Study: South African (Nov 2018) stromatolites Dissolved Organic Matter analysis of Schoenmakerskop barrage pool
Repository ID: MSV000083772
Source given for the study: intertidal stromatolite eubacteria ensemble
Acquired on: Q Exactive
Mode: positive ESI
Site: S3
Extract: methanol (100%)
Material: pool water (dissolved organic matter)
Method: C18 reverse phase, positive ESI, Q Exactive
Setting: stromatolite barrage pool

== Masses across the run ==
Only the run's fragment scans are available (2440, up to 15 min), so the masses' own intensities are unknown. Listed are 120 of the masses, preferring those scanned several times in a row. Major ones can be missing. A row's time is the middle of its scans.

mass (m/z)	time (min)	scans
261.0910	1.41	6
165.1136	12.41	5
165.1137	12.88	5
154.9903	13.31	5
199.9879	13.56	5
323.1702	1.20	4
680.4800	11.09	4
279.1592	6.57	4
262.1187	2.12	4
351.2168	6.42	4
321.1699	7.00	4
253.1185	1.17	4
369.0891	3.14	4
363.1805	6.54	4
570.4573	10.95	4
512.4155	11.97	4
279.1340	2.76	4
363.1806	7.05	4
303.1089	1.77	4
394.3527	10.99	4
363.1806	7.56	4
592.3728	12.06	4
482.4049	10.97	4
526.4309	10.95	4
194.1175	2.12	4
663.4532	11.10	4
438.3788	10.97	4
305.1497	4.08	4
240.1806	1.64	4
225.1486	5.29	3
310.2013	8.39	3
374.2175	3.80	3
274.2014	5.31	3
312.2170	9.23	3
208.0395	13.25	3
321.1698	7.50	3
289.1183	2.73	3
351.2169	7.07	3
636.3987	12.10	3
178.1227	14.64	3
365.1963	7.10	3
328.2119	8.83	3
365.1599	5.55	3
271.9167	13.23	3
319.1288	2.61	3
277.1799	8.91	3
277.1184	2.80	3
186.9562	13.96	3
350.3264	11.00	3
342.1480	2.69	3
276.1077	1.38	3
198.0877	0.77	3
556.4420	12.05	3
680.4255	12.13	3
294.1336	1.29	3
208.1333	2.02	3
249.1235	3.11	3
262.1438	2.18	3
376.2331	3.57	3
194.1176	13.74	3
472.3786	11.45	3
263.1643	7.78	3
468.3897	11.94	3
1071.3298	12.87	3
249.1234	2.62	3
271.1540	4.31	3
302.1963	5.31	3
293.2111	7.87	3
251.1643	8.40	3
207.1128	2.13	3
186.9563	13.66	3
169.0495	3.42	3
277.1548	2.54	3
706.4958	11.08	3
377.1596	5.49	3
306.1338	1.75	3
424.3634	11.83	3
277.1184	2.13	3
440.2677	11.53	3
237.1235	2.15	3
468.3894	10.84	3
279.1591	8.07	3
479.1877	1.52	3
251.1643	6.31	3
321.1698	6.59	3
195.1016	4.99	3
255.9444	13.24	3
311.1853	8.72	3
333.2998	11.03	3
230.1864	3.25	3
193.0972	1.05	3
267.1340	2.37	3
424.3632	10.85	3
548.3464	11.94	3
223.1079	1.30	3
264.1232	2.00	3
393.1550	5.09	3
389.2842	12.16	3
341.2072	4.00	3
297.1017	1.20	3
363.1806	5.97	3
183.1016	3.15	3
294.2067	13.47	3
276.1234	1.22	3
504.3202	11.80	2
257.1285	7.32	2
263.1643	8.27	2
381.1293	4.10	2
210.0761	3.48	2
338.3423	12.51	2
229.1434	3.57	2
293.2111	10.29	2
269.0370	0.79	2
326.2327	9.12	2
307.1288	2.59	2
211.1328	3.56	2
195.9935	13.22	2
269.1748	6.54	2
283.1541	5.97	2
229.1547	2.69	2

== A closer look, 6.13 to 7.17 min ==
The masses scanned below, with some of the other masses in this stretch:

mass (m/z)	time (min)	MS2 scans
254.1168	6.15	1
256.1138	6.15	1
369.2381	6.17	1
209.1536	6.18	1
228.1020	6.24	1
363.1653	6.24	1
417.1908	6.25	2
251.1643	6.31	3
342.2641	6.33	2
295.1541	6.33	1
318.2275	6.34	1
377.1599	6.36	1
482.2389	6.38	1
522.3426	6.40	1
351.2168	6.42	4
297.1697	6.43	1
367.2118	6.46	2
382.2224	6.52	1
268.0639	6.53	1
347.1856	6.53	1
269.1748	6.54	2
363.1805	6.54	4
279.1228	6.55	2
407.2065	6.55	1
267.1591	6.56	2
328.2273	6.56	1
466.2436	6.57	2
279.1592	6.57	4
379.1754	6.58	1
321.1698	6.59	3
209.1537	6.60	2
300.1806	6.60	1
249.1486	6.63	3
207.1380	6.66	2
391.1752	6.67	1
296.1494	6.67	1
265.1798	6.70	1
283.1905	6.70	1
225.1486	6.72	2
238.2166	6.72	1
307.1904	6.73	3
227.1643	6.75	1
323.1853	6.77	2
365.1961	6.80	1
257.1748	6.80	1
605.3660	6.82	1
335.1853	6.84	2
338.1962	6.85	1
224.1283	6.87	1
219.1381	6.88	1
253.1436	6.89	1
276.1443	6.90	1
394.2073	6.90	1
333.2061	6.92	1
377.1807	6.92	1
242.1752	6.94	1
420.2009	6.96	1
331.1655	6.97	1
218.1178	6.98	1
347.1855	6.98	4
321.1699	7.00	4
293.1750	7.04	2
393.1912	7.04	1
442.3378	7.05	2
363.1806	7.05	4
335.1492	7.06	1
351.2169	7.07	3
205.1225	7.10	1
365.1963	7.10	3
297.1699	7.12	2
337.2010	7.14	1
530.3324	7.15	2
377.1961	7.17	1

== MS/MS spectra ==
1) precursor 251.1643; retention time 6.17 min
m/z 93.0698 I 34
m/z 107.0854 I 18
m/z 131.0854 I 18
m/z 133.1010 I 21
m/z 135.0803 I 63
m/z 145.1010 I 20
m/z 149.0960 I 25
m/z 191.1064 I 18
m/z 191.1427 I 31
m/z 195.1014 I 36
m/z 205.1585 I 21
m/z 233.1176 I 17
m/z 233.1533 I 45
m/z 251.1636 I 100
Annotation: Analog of Rupestonic acid (C=C(C(=O)O)C1CCC(C)C2CC(=O)C(C)=C2C1); mass difference +2.0157, +H2. So [M+H]+ of C15H22O3. The link is tentative.
Assigned peaks: 93.0698 = C7H9+ | 107.0854 = C8H11+ | 131.0854 = C10H11+ | 133.1010 = C10H13+ | 135.0803 = C9H11O+ | 145.1010 = C11H13+ | 149.0960 = C10H13O+ | 191.1064 = C12H15O2+ | 191.1427 = C13H19O+ | 205.1585 = C14H21O+ | 233.1533 = C15H21O2+ | 251.1636 = precursor

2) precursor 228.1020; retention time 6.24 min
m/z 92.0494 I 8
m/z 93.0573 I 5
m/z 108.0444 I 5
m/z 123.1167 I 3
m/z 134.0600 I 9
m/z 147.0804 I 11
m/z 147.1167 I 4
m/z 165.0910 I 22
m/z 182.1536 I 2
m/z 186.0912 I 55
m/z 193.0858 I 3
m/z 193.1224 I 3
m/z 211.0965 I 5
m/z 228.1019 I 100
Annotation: Ion formula C14H14NO2+; adduct and structure open. Confidence 0.99.
Assigned peaks: 92.0494 = C6H6N+ | 108.0444 = C6H6NO+ | 134.0600 = C8H8NO+ | 147.0804 = C10H11O+ | 186.0912 = C12H12NO+ | 228.1019 = precursor

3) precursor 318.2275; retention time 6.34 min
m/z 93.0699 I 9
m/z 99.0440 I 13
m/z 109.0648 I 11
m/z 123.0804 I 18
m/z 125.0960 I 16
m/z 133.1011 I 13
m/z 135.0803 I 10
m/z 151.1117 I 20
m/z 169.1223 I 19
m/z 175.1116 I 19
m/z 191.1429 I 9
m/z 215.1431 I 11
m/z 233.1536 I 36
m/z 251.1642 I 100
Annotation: Ion C16H32NO5+, likely [M+NH4]+ of C16H28O5; structure open. Confidence 0.91.
Assigned peaks: 93.0699 = C7H9+ | 99.0440 = C5H7O2+ | 109.0648 = C7H9O+ | 123.0804 = C8H11O+ | 125.0960 = C8H13O+ | 133.1011 = C10H13+ | 135.0803 = C9H11O+ | 151.1117 = C10H15O+ | 169.1223 = C10H17O2+ | 191.1429 = C13H19O+ | 215.1431 = C15H19O+ | 233.1536 = C15H21O2+ | 251.1642 = C15H23O3+

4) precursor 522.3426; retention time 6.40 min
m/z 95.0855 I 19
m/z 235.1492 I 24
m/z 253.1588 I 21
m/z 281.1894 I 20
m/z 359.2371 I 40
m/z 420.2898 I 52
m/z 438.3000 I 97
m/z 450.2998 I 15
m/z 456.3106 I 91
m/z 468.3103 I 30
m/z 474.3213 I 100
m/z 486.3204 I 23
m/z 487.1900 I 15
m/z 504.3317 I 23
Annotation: Ion formula C29H48NO7+; adduct and structure open. Confidence 0.95.
Assigned peaks: 95.0855 = C7H11+ | 253.1588 = C18H21O+ | 281.1894 = C20H25O+ | 359.2371 = C26H31O+ | 420.2898 = C28H38NO2+ | 438.3000 = C28H40NO3+ | 450.2998 = C29H40NO3+ | 456.3106 = C28H42NO4+ | 468.3103 = C29H42NO4+ | 474.3213 = C28H44NO5+ | 486.3204 = C29H44NO5+ | 504.3317 = C29H46NO6+

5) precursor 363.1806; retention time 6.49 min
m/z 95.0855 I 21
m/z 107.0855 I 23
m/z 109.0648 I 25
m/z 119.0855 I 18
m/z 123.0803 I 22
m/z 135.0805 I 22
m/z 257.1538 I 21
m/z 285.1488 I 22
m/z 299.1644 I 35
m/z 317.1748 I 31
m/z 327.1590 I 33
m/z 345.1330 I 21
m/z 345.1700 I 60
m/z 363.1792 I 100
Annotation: Ion formula C20H27O6+; adduct and structure open. Confidence 1.00.
Assigned peaks: 95.0855 = C7H11+ | 107.0855 = C8H11+ | 109.0648 = C7H9O+ | 119.0855 = C9H11+ | 123.0803 = C8H11O+ | 135.0805 = C9H11O+ | 257.1538 = C17H21O2+ | 285.1488 = C18H21O3+ | 299.1644 = C19H23O3+ | 317.1748 = C19H25O4+ | 327.1590 = C20H23O4+ | 345.1700 = C20H25O5+ | 363.1792 = precursor

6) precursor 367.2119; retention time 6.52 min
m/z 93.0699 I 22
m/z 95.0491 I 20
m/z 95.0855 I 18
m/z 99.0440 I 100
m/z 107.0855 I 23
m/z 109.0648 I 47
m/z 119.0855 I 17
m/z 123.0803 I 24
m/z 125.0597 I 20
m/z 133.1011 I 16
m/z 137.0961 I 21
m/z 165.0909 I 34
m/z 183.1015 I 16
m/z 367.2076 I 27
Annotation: Ion formula C20H31O6+; adduct and structure open. Confidence 0.98.
Assigned peaks: 93.0699 = C7H9+ | 95.0491 = C6H7O+ | 95.0855 = C7H11+ | 99.0440 = C5H7O2+ | 107.0855 = C8H11+ | 109.0648 = C7H9O+ | 119.0855 = C9H11+ | 123.0803 = C8H11O+ | 125.0597 = C7H9O2+ | 133.1011 = C10H13+ | 137.0961 = C9H13O+ | 165.0909 = C10H13O2+ | 183.1015 = C10H15O3+ | 367.2076 = precursor

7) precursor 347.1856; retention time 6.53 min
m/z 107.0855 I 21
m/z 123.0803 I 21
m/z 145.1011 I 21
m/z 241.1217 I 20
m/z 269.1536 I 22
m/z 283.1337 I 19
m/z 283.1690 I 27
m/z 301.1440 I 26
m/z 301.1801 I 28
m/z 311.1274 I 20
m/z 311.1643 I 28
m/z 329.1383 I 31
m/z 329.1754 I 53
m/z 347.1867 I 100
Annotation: Ion formula C20H27O5+; adduct and structure open. Confidence 1.00.
Assigned peaks: 107.0855 = C8H11+ | 123.0803 = C8H11O+ | 145.1011 = C11H13+ | 241.1217 = C16H17O2+ | 269.1536 = C18H21O2+ | 283.1337 = C18H19O3+ | 283.1690 = C19H23O2+ | 301.1440 = C18H21O4+ | 301.1801 = C19H25O3+ | 311.1643 = C20H23O3+ | 329.1754 = C20H25O4+ | 347.1867 = precursor

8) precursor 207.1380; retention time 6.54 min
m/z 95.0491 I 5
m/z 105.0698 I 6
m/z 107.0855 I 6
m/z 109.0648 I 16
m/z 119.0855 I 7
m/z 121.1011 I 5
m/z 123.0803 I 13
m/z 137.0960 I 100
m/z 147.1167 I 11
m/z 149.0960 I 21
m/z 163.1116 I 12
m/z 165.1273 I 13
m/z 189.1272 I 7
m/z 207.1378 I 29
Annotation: Ion formula C13H19O2+; adduct and structure open. Confidence 0.99.
Assigned peaks: 95.0491 = C6H7O+ | 105.0698 = C8H9+ | 107.0855 = C8H11+ | 109.0648 = C7H9O+ | 119.0855 = C9H11+ | 123.0803 = C8H11O+ | 137.0960 = C9H13O+ | 147.1167 = C11H15+ | 149.0960 = C10H13O+ | 163.1116 = C11H15O+ | 165.1273 = C11H17O+ | 189.1272 = C13H17O+ | 207.1378 = precursor

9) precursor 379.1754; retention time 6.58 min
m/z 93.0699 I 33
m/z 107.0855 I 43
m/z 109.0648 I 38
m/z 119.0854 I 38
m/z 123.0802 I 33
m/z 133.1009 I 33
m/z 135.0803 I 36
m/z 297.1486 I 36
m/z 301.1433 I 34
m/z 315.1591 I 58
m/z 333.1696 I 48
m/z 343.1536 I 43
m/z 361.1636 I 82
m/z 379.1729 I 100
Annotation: Ion C20H27O7+, likely [M+H]+ of C20H26O7; structure open. Confidence 0.94.
Assigned peaks: 93.0699 = C7H9+ | 107.0855 = C8H11+ | 109.0648 = C7H9O+ | 119.0854 = C9H11+ | 123.0802 = C8H11O+ | 133.1009 = C10H13+ | 135.0803 = C9H11O+ | 297.1486 = C19H21O3+ | 301.1433 = C18H21O4+ | 315.1591 = C19H23O4+ | 333.1696 = C19H25O5+ | 343.1536 = C20H23O5+ | 361.1636 = C20H25O6+ | 379.1729 = precursor

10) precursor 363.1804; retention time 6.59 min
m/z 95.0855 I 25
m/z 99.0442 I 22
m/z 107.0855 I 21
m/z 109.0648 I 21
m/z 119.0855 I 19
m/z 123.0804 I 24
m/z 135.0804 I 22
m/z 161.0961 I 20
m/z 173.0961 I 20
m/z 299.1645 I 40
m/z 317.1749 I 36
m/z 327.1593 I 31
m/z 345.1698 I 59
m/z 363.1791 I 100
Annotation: Ion formula C20H27O6+; adduct and structure open. Confidence 1.00.
Assigned peaks: 95.0855 = C7H11+ | 99.0442 = C5H7O2+ | 107.0855 = C8H11+ | 109.0648 = C7H9O+ | 119.0855 = C9H11+ | 123.0804 = C8H11O+ | 135.0804 = C9H11O+ | 161.0961 = C11H13O+ | 173.0961 = C12H13O+ | 299.1645 = C19H23O3+ | 317.1749 = C19H25O4+ | 327.1593 = C20H23O4+ | 345.1698 = C20H25O5+ | 363.1791 = precursor

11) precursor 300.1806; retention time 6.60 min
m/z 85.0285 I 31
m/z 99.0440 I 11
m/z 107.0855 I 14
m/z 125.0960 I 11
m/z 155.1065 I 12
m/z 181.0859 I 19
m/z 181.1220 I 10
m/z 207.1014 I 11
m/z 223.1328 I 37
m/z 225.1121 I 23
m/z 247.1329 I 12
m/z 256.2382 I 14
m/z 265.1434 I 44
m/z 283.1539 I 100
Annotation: Ion C15H26NO5+, likely [M+NH4]+ of C15H22O5; structure open. Confidence 0.96.
Assigned peaks: 85.0285 = C4H5O2+ | 99.0440 = C5H7O2+ | 107.0855 = C8H11+ | 125.0960 = C8H13O+ | 155.1065 = C9H15O2+ | 181.0859 = C10H13O3+ | 181.1220 = C11H17O2+ | 207.1014 = C12H15O3+ | 223.1328 = C13H19O3+ | 225.1121 = C12H17O4+ | 247.1329 = C15H19O3+ | 265.1434 = C15H21O4+ | 283.1539 = C15H23O5+

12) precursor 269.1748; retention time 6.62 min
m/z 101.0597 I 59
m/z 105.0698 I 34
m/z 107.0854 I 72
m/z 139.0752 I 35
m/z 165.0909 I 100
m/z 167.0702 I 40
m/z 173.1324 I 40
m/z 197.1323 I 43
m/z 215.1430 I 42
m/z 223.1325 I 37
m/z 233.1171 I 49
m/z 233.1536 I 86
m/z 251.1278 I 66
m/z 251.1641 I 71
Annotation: Ion formula C15H25O4+; adduct and structure open. Confidence 0.99.
Assigned peaks: 101.0597 = C5H9O2+ | 105.0698 = C8H9+ | 107.0854 = C8H11+ | 139.0752 = C8H11O2+ | 165.0909 = C10H13O2+ | 167.0702 = C9H11O3+ | 173.1324 = C13H17+ | 197.1323 = C15H17+ | 215.1430 = C15H19O+ | 223.1325 = C13H19O3+ | 233.1536 = C15H21O2+ | 251.1641 = C15H23O3+

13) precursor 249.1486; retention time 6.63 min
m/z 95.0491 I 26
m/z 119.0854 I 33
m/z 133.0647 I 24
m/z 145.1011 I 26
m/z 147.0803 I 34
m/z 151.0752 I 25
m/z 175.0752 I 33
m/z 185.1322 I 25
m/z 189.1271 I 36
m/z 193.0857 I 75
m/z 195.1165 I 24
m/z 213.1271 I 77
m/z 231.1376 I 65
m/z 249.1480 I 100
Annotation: Ion formula C15H21O3+; adduct and structure open. Confidence 1.00.
Assigned peaks: 95.0491 = C6H7O+ | 119.0854 = C9H11+ | 133.0647 = C9H9O+ | 145.1011 = C11H13+ | 147.0803 = C10H11O+ | 151.0752 = C9H11O2+ | 175.0752 = C11H11O2+ | 185.1322 = C14H17+ | 189.1271 = C13H17O+ | 193.0857 = C11H13O3+ | 195.1165 = C15H15+ | 213.1271 = C15H17O+ | 231.1376 = C15H19O2+ | 249.1480 = precursor

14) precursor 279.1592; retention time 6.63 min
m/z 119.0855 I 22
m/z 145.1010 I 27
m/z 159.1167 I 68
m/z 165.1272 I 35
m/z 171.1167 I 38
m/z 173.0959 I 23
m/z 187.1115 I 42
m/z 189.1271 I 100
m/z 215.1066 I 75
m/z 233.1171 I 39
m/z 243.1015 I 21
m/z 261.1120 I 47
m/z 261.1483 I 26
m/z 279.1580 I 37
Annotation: Ion formula C16H23O4+; adduct and structure open. Confidence 1.00.
Assigned peaks: 119.0855 = C9H11+ | 145.1010 = C11H13+ | 159.1167 = C12H15+ | 165.1272 = C11H17O+ | 171.1167 = C13H15+ | 173.0959 = C12H13O+ | 187.1115 = C13H15O+ | 189.1271 = C13H17O+ | 215.1066 = C14H15O2+ | 233.1171 = C14H17O3+ | 261.1483 = C16H21O3+ | 279.1580 = precursor

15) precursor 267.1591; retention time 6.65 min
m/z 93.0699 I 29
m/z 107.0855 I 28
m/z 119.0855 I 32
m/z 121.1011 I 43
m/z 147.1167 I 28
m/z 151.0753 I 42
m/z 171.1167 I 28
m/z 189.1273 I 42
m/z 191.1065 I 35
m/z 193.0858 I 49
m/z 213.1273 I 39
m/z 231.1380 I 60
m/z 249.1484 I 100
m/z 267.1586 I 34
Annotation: Ion formula C15H23O4+; adduct and structure open. Confidence 1.00. Likely class: Prenol lipids.
Assigned peaks: 93.0699 = C7H9+ | 107.0855 = C8H11+ | 119.0855 = C9H11+ | 147.1167 = C11H15+ | 151.0753 = C9H11O2+ | 171.1167 = C13H15+ | 189.1273 = C13H17O+ | 191.1065 = C12H15O2+ | 193.0858 = C11H13O3+ | 213.1273 = C15H17O+ | 231.1380 = C15H19O2+ | 249.1484 = C15H21O3+ | 267.1586 = precursor

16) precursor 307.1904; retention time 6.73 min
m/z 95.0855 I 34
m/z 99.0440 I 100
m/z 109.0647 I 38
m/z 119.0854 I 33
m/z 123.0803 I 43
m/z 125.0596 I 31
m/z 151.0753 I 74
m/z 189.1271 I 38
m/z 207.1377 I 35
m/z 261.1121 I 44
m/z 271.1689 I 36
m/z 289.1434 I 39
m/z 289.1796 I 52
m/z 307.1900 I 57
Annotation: Ion formula C18H27O4+; adduct and structure open. Confidence 0.99.
Assigned peaks: 95.0855 = C7H11+ | 99.0440 = C5H7O2+ | 109.0647 = C7H9O+ | 119.0854 = C9H11+ | 123.0803 = C8H11O+ | 125.0596 = C7H9O2+ | 151.0753 = C9H11O2+ | 189.1271 = C13H17O+ | 207.1377 = C13H19O2+ | 271.1689 = C18H23O2+ | 289.1796 = C18H25O3+ | 307.1900 = precursor

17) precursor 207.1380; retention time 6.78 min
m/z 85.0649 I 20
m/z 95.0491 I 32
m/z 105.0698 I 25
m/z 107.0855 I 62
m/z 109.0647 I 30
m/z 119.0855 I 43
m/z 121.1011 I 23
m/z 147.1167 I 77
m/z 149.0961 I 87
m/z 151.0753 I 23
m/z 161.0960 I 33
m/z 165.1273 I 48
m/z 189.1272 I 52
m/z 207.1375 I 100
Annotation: Ion formula C13H19O2+; adduct and structure open. Confidence 1.00.
Assigned peaks: 85.0649 = C5H9O+ | 95.0491 = C6H7O+ | 105.0698 = C8H9+ | 107.0855 = C8H11+ | 109.0647 = C7H9O+ | 119.0855 = C9H11+ | 147.1167 = C11H15+ | 149.0961 = C10H13O+ | 151.0753 = C9H11O2+ | 161.0960 = C11H13O+ | 165.1273 = C11H17O+ | 189.1272 = C13H17O+ | 207.1375 = precursor

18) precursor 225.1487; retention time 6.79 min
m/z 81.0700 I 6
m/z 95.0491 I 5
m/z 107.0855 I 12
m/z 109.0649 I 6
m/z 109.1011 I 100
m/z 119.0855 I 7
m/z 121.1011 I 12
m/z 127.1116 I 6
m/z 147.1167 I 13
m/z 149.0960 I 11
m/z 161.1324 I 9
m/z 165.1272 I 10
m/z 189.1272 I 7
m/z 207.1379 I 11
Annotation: Ion formula C13H21O3+; adduct and structure open. Confidence 1.00.
Assigned peaks: 81.0700 = C6H9+ | 95.0491 = C6H7O+ | 107.0855 = C8H11+ | 109.0649 = C7H9O+ | 109.1011 = C8H13+ | 119.0855 = C9H11+ | 127.1116 = C8H15O+ | 147.1167 = C11H15+ | 149.0960 = C10H13O+ | 161.1324 = C12H17+ | 165.1272 = C11H17O+ | 189.1272 = C13H17O+ | 207.1379 = C13H19O2+

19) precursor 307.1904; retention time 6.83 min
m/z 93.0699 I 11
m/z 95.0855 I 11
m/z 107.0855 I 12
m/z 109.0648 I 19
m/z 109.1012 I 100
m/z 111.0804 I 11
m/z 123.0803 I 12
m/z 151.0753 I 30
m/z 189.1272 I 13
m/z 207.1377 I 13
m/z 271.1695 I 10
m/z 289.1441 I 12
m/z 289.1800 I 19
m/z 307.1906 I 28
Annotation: Ion formula C18H27O4+; adduct and structure open. Confidence 0.99.
Assigned peaks: 93.0699 = C7H9+ | 95.0855 = C7H11+ | 107.0855 = C8H11+ | 109.0648 = C7H9O+ | 109.1012 = C8H13+ | 111.0804 = C7H11O+ | 123.0803 = C8H11O+ | 151.0753 = C9H11O2+ | 189.1272 = C13H17O+ | 207.1377 = C13H19O2+ | 271.1695 = C18H23O2+ | 289.1800 = C18H25O3+ | 307.1906 = precursor

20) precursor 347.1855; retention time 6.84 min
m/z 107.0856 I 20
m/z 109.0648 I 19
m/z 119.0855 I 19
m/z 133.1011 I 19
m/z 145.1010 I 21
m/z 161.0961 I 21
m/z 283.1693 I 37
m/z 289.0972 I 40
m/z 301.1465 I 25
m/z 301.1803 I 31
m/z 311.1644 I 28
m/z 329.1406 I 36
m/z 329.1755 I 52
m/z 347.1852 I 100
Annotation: Ion formula C20H27O5+; adduct and structure open. Confidence 0.99.
Assigned peaks: 107.0856 = C8H11+ | 109.0648 = C7H9O+ | 119.0855 = C9H11+ | 133.1011 = C10H13+ | 145.1010 = C11H13+ | 161.0961 = C11H13O+ | 283.1693 = C19H23O2+ | 301.1803 = C19H25O3+ | 311.1644 = C20H23O3+ | 329.1755 = C20H25O4+ | 347.1852 = precursor

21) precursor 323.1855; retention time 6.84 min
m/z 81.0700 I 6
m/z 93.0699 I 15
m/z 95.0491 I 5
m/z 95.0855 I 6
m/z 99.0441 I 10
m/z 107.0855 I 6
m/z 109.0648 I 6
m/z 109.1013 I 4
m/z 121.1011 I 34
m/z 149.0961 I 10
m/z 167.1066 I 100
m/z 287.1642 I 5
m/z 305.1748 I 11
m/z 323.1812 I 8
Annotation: Ion formula C18H27O5+; adduct and structure open. Confidence 0.99.
Assigned peaks: 81.0700 = C6H9+ | 93.0699 = C7H9+ | 95.0491 = C6H7O+ | 95.0855 = C7H11+ | 99.0441 = C5H7O2+ | 107.0855 = C8H11+ | 109.0648 = C7H9O+ | 109.1013 = C8H13+ | 149.0961 = C10H13O+ | 167.1066 = C10H15O2+ | 287.1642 = C18H23O3+ | 305.1748 = C18H25O4+

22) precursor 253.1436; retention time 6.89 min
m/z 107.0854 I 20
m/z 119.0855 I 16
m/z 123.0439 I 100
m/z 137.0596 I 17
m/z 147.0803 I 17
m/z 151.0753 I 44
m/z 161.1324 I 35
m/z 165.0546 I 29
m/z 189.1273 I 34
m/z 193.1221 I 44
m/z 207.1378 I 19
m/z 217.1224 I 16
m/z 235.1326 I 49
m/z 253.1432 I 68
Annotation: Ion C14H21O4+, likely [M+H]+ of C14H20O4; structure open. Confidence 0.79.
Assigned peaks: 107.0854 = C8H11+ | 119.0855 = C9H11+ | 123.0439 = C7H7O2+ | 137.0596 = C8H9O2+ | 147.0803 = C10H11O+ | 151.0753 = C9H11O2+ | 161.1324 = C12H17+ | 165.0546 = C9H9O3+ | 189.1273 = C13H17O+ | 193.1221 = C12H17O2+ | 207.1378 = C13H19O2+ | 217.1224 = C14H17O2+ | 235.1326 = C14H19O3+ | 253.1432 = precursor

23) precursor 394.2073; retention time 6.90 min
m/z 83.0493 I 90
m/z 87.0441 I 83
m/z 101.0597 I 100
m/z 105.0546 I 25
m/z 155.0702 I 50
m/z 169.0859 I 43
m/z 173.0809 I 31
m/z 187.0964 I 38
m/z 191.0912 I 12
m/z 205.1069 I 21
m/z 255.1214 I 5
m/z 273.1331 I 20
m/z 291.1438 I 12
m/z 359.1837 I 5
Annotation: Ion C17H32NO9+, likely [M+NH4]+ of C17H28O9; structure open. Confidence 1.00.
Candidates for C17H28O9 [M+NH4]+, with the chance of each: CCC(O)CC(=O)OC(C)CC(=O)OC(C)CC(=O)OC(C)CC(=O)O (in silico) 0.09 | COC(=O)CC(C)OC(=O)CC(C)OC(=O)CC(C)OC(=O)CC(C)O (in silico) 0.03 | not listed 0.88
Assigned peaks: 83.0493 = C5H7O+ | 87.0441 = C4H7O2+ | 101.0597 = C5H9O2+ | 105.0546 = C4H9O3+ | 155.0702 = C8H11O3+ | 169.0859 = C9H13O3+ | 173.0809 = C8H13O4+ | 187.0964 = C9H15O4+ | 191.0912 = C8H15O5+ | 205.1069 = C9H17O5+ | 273.1331 = C13H21O6+ | 291.1438 = C13H23O7+

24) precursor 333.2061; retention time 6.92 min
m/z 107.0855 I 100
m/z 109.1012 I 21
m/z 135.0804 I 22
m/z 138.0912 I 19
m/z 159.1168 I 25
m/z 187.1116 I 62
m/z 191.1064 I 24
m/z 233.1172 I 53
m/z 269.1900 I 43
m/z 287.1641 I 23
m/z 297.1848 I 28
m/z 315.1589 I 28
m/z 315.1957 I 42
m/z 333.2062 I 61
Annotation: Ion formula C20H29O4+; adduct and structure open. Confidence 1.00.
Assigned peaks: 107.0855 = C8H11+ | 109.1012 = C8H13+ | 135.0804 = C9H11O+ | 159.1168 = C12H15+ | 187.1116 = C13H15O+ | 191.1064 = C12H15O2+ | 233.1172 = C14H17O3+ | 269.1900 = C19H25O+ | 287.1641 = C18H23O3+ | 297.1848 = C20H25O2+ | 315.1957 = C20H27O3+ | 333.2062 = precursor

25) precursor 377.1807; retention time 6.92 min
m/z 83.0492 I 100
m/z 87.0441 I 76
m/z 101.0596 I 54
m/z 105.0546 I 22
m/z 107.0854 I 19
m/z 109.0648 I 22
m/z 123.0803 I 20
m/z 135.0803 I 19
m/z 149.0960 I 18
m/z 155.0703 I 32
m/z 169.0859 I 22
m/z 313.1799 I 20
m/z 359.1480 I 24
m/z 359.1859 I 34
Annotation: Ion C17H29O9+, likely [M+H]+ of C17H28O9; structure open. Confidence 0.93.
Assigned peaks: 83.0492 = C5H7O+ | 87.0441 = C4H7O2+ | 101.0596 = C5H9O2+ | 105.0546 = C4H9O3+ | 107.0854 = C8H11+ | 109.0648 = C7H9O+ | 123.0803 = C8H11O+ | 135.0803 = C9H11O+ | 149.0960 = C10H13O+ | 155.0703 = C8H11O3+ | 169.0859 = C9H13O3+

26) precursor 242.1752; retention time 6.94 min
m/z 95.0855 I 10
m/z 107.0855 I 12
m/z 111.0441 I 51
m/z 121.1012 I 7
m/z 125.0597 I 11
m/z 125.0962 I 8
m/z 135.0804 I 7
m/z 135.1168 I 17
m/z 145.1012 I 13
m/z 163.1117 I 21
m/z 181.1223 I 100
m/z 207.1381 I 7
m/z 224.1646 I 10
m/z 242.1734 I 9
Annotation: Ion formula C13H24NO3+; adduct and structure open. Confidence 1.00.
Assigned peaks: 95.0855 = C7H11+ | 107.0855 = C8H11+ | 111.0441 = C6H7O2+ | 125.0597 = C7H9O2+ | 125.0962 = C8H13O+ | 135.1168 = C10H15+ | 145.1012 = C11H13+ | 163.1117 = C11H15O+ | 181.1223 = C11H17O2+ | 207.1381 = C13H19O2+ | 224.1646 = C13H22NO2+ | 242.1734 = precursor

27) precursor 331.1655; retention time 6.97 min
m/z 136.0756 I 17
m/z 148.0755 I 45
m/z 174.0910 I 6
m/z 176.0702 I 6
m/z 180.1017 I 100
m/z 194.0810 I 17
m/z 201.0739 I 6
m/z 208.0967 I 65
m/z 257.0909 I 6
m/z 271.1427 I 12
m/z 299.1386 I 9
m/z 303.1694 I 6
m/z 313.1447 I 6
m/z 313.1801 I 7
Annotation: Ion formula C18H23N2O4+; adduct and structure open. Confidence 1.00.
Assigned peaks: 136.0756 = C8H10NO+ | 148.0755 = C9H10NO+ | 174.0910 = C11H12NO+ | 176.0702 = C10H10NO2+ | 180.1017 = C10H14NO2+ | 194.0810 = C10H12NO3+ | 208.0967 = C11H14NO3+ | 299.1386 = C17H19N2O3+ | 303.1694 = C17H23N2O3+

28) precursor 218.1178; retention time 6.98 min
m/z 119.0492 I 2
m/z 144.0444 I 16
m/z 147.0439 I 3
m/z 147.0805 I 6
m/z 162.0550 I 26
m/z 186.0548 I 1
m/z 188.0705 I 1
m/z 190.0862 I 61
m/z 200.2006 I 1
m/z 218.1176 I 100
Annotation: Ion C13H16NO2+, likely [M+H]+ of C13H15NO2; structure open. Confidence 0.89.
Candidates for C13H15NO2 [M+H]+, with the chance of each: 2,4-diethoxyquinoline, CCOc1cc(OCC)c2ccccc2n1 0.22 | not listed 0.78
Assigned peaks: 144.0444 = C9H6NO+ | 147.0439 = C9H7O2+ | 147.0805 = C10H11O+ | 162.0550 = C9H8NO2+ | 190.0862 = C11H12NO2+ | 218.1176 = precursor

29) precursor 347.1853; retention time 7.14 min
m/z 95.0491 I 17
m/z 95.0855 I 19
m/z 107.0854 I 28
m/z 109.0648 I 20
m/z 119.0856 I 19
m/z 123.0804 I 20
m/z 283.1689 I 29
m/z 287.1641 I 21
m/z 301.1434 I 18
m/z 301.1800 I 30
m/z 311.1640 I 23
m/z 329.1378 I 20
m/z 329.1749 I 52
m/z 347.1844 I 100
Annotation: Ion formula C20H27O5+; adduct and structure open. Confidence 1.00.
Assigned peaks: 95.0491 = C6H7O+ | 95.0855 = C7H11+ | 107.0854 = C8H11+ | 109.0648 = C7H9O+ | 119.0856 = C9H11+ | 123.0804 = C8H11O+ | 283.1689 = C19H23O2+ | 287.1641 = C18H23O3+ | 301.1434 = C18H21O4+ | 301.1800 = C19H25O3+ | 311.1640 = C20H23O3+ | 329.1749 = C20H25O4+ | 347.1844 = precursor

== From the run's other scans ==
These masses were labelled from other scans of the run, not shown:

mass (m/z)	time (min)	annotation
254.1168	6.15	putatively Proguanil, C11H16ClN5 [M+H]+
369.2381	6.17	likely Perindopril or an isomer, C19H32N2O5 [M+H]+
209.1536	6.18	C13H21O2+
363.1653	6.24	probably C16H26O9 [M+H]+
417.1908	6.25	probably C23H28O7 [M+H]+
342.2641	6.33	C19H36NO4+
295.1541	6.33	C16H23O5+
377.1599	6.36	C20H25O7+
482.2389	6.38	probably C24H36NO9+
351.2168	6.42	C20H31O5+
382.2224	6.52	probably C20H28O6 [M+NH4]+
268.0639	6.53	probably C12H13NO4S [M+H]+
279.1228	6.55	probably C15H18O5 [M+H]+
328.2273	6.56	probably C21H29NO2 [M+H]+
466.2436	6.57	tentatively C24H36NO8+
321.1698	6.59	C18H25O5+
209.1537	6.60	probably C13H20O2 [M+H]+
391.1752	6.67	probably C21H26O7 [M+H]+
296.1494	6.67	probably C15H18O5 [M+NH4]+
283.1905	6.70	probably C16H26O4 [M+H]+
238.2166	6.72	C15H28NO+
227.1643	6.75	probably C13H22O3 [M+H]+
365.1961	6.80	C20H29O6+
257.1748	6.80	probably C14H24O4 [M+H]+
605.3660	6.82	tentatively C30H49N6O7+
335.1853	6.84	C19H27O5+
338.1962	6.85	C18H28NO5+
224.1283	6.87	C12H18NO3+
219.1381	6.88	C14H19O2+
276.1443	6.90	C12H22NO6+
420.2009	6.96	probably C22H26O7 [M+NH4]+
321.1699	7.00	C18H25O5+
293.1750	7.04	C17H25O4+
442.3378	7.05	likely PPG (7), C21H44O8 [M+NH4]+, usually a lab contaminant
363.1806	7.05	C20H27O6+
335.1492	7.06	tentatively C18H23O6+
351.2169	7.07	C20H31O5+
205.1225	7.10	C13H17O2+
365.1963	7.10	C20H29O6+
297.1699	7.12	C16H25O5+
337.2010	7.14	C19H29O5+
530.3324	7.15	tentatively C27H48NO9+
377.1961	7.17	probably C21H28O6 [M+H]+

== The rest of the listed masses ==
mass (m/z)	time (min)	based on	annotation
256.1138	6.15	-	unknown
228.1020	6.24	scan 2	C14H14NO2+
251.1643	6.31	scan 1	probably C15H22O3 [M+H]+
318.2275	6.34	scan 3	probably C16H28O5 [M+NH4]+
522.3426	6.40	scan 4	C29H48NO7+
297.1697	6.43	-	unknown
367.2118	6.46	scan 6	C20H31O6+
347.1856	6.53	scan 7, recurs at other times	C20H27O5+ (perhaps background, or a peak's tail)
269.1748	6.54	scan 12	C15H25O4+
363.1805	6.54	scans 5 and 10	C20H27O6+
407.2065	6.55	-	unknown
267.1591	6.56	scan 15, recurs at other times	C15H23O4+ (perhaps background, or a peak's tail)
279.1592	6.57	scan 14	C16H23O4+
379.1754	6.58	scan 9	probably C20H26O7 [M+H]+
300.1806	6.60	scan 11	probably C15H22O5 [M+NH4]+
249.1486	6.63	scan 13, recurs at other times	C15H21O3+ (perhaps background, or a peak's tail)
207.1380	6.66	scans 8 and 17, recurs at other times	C13H19O2+ (perhaps background, or a peak's tail)
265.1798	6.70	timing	probably [M+H-H2O]+ of the molecule that gives 283.1905 (C16H26O4)
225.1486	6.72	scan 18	C13H21O3+
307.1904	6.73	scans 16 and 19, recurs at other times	C18H27O4+ (perhaps background, or a peak's tail)
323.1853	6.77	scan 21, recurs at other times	C18H27O5+ (perhaps background, or a peak's tail)
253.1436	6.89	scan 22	probably C14H20O4 [M+H]+
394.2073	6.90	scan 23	probably C17H28O9 [M+NH4]+
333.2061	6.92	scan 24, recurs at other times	C20H29O4+ (perhaps background, or a peak's tail)
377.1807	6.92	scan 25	probably C17H28O9 [M+H]+
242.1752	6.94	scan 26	C13H24NO3+
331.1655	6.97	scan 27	C18H23N2O4+
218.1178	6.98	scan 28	probably C13H15NO2 [M+H]+
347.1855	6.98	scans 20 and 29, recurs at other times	C20H27O5+ (perhaps background, or a peak's tail)
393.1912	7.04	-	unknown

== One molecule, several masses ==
- At 6.70 min, 2 masses probably come from one molecule, C16H26O4: 283.1905 [M+H]+ and 265.1798 [M+H-H2O]+.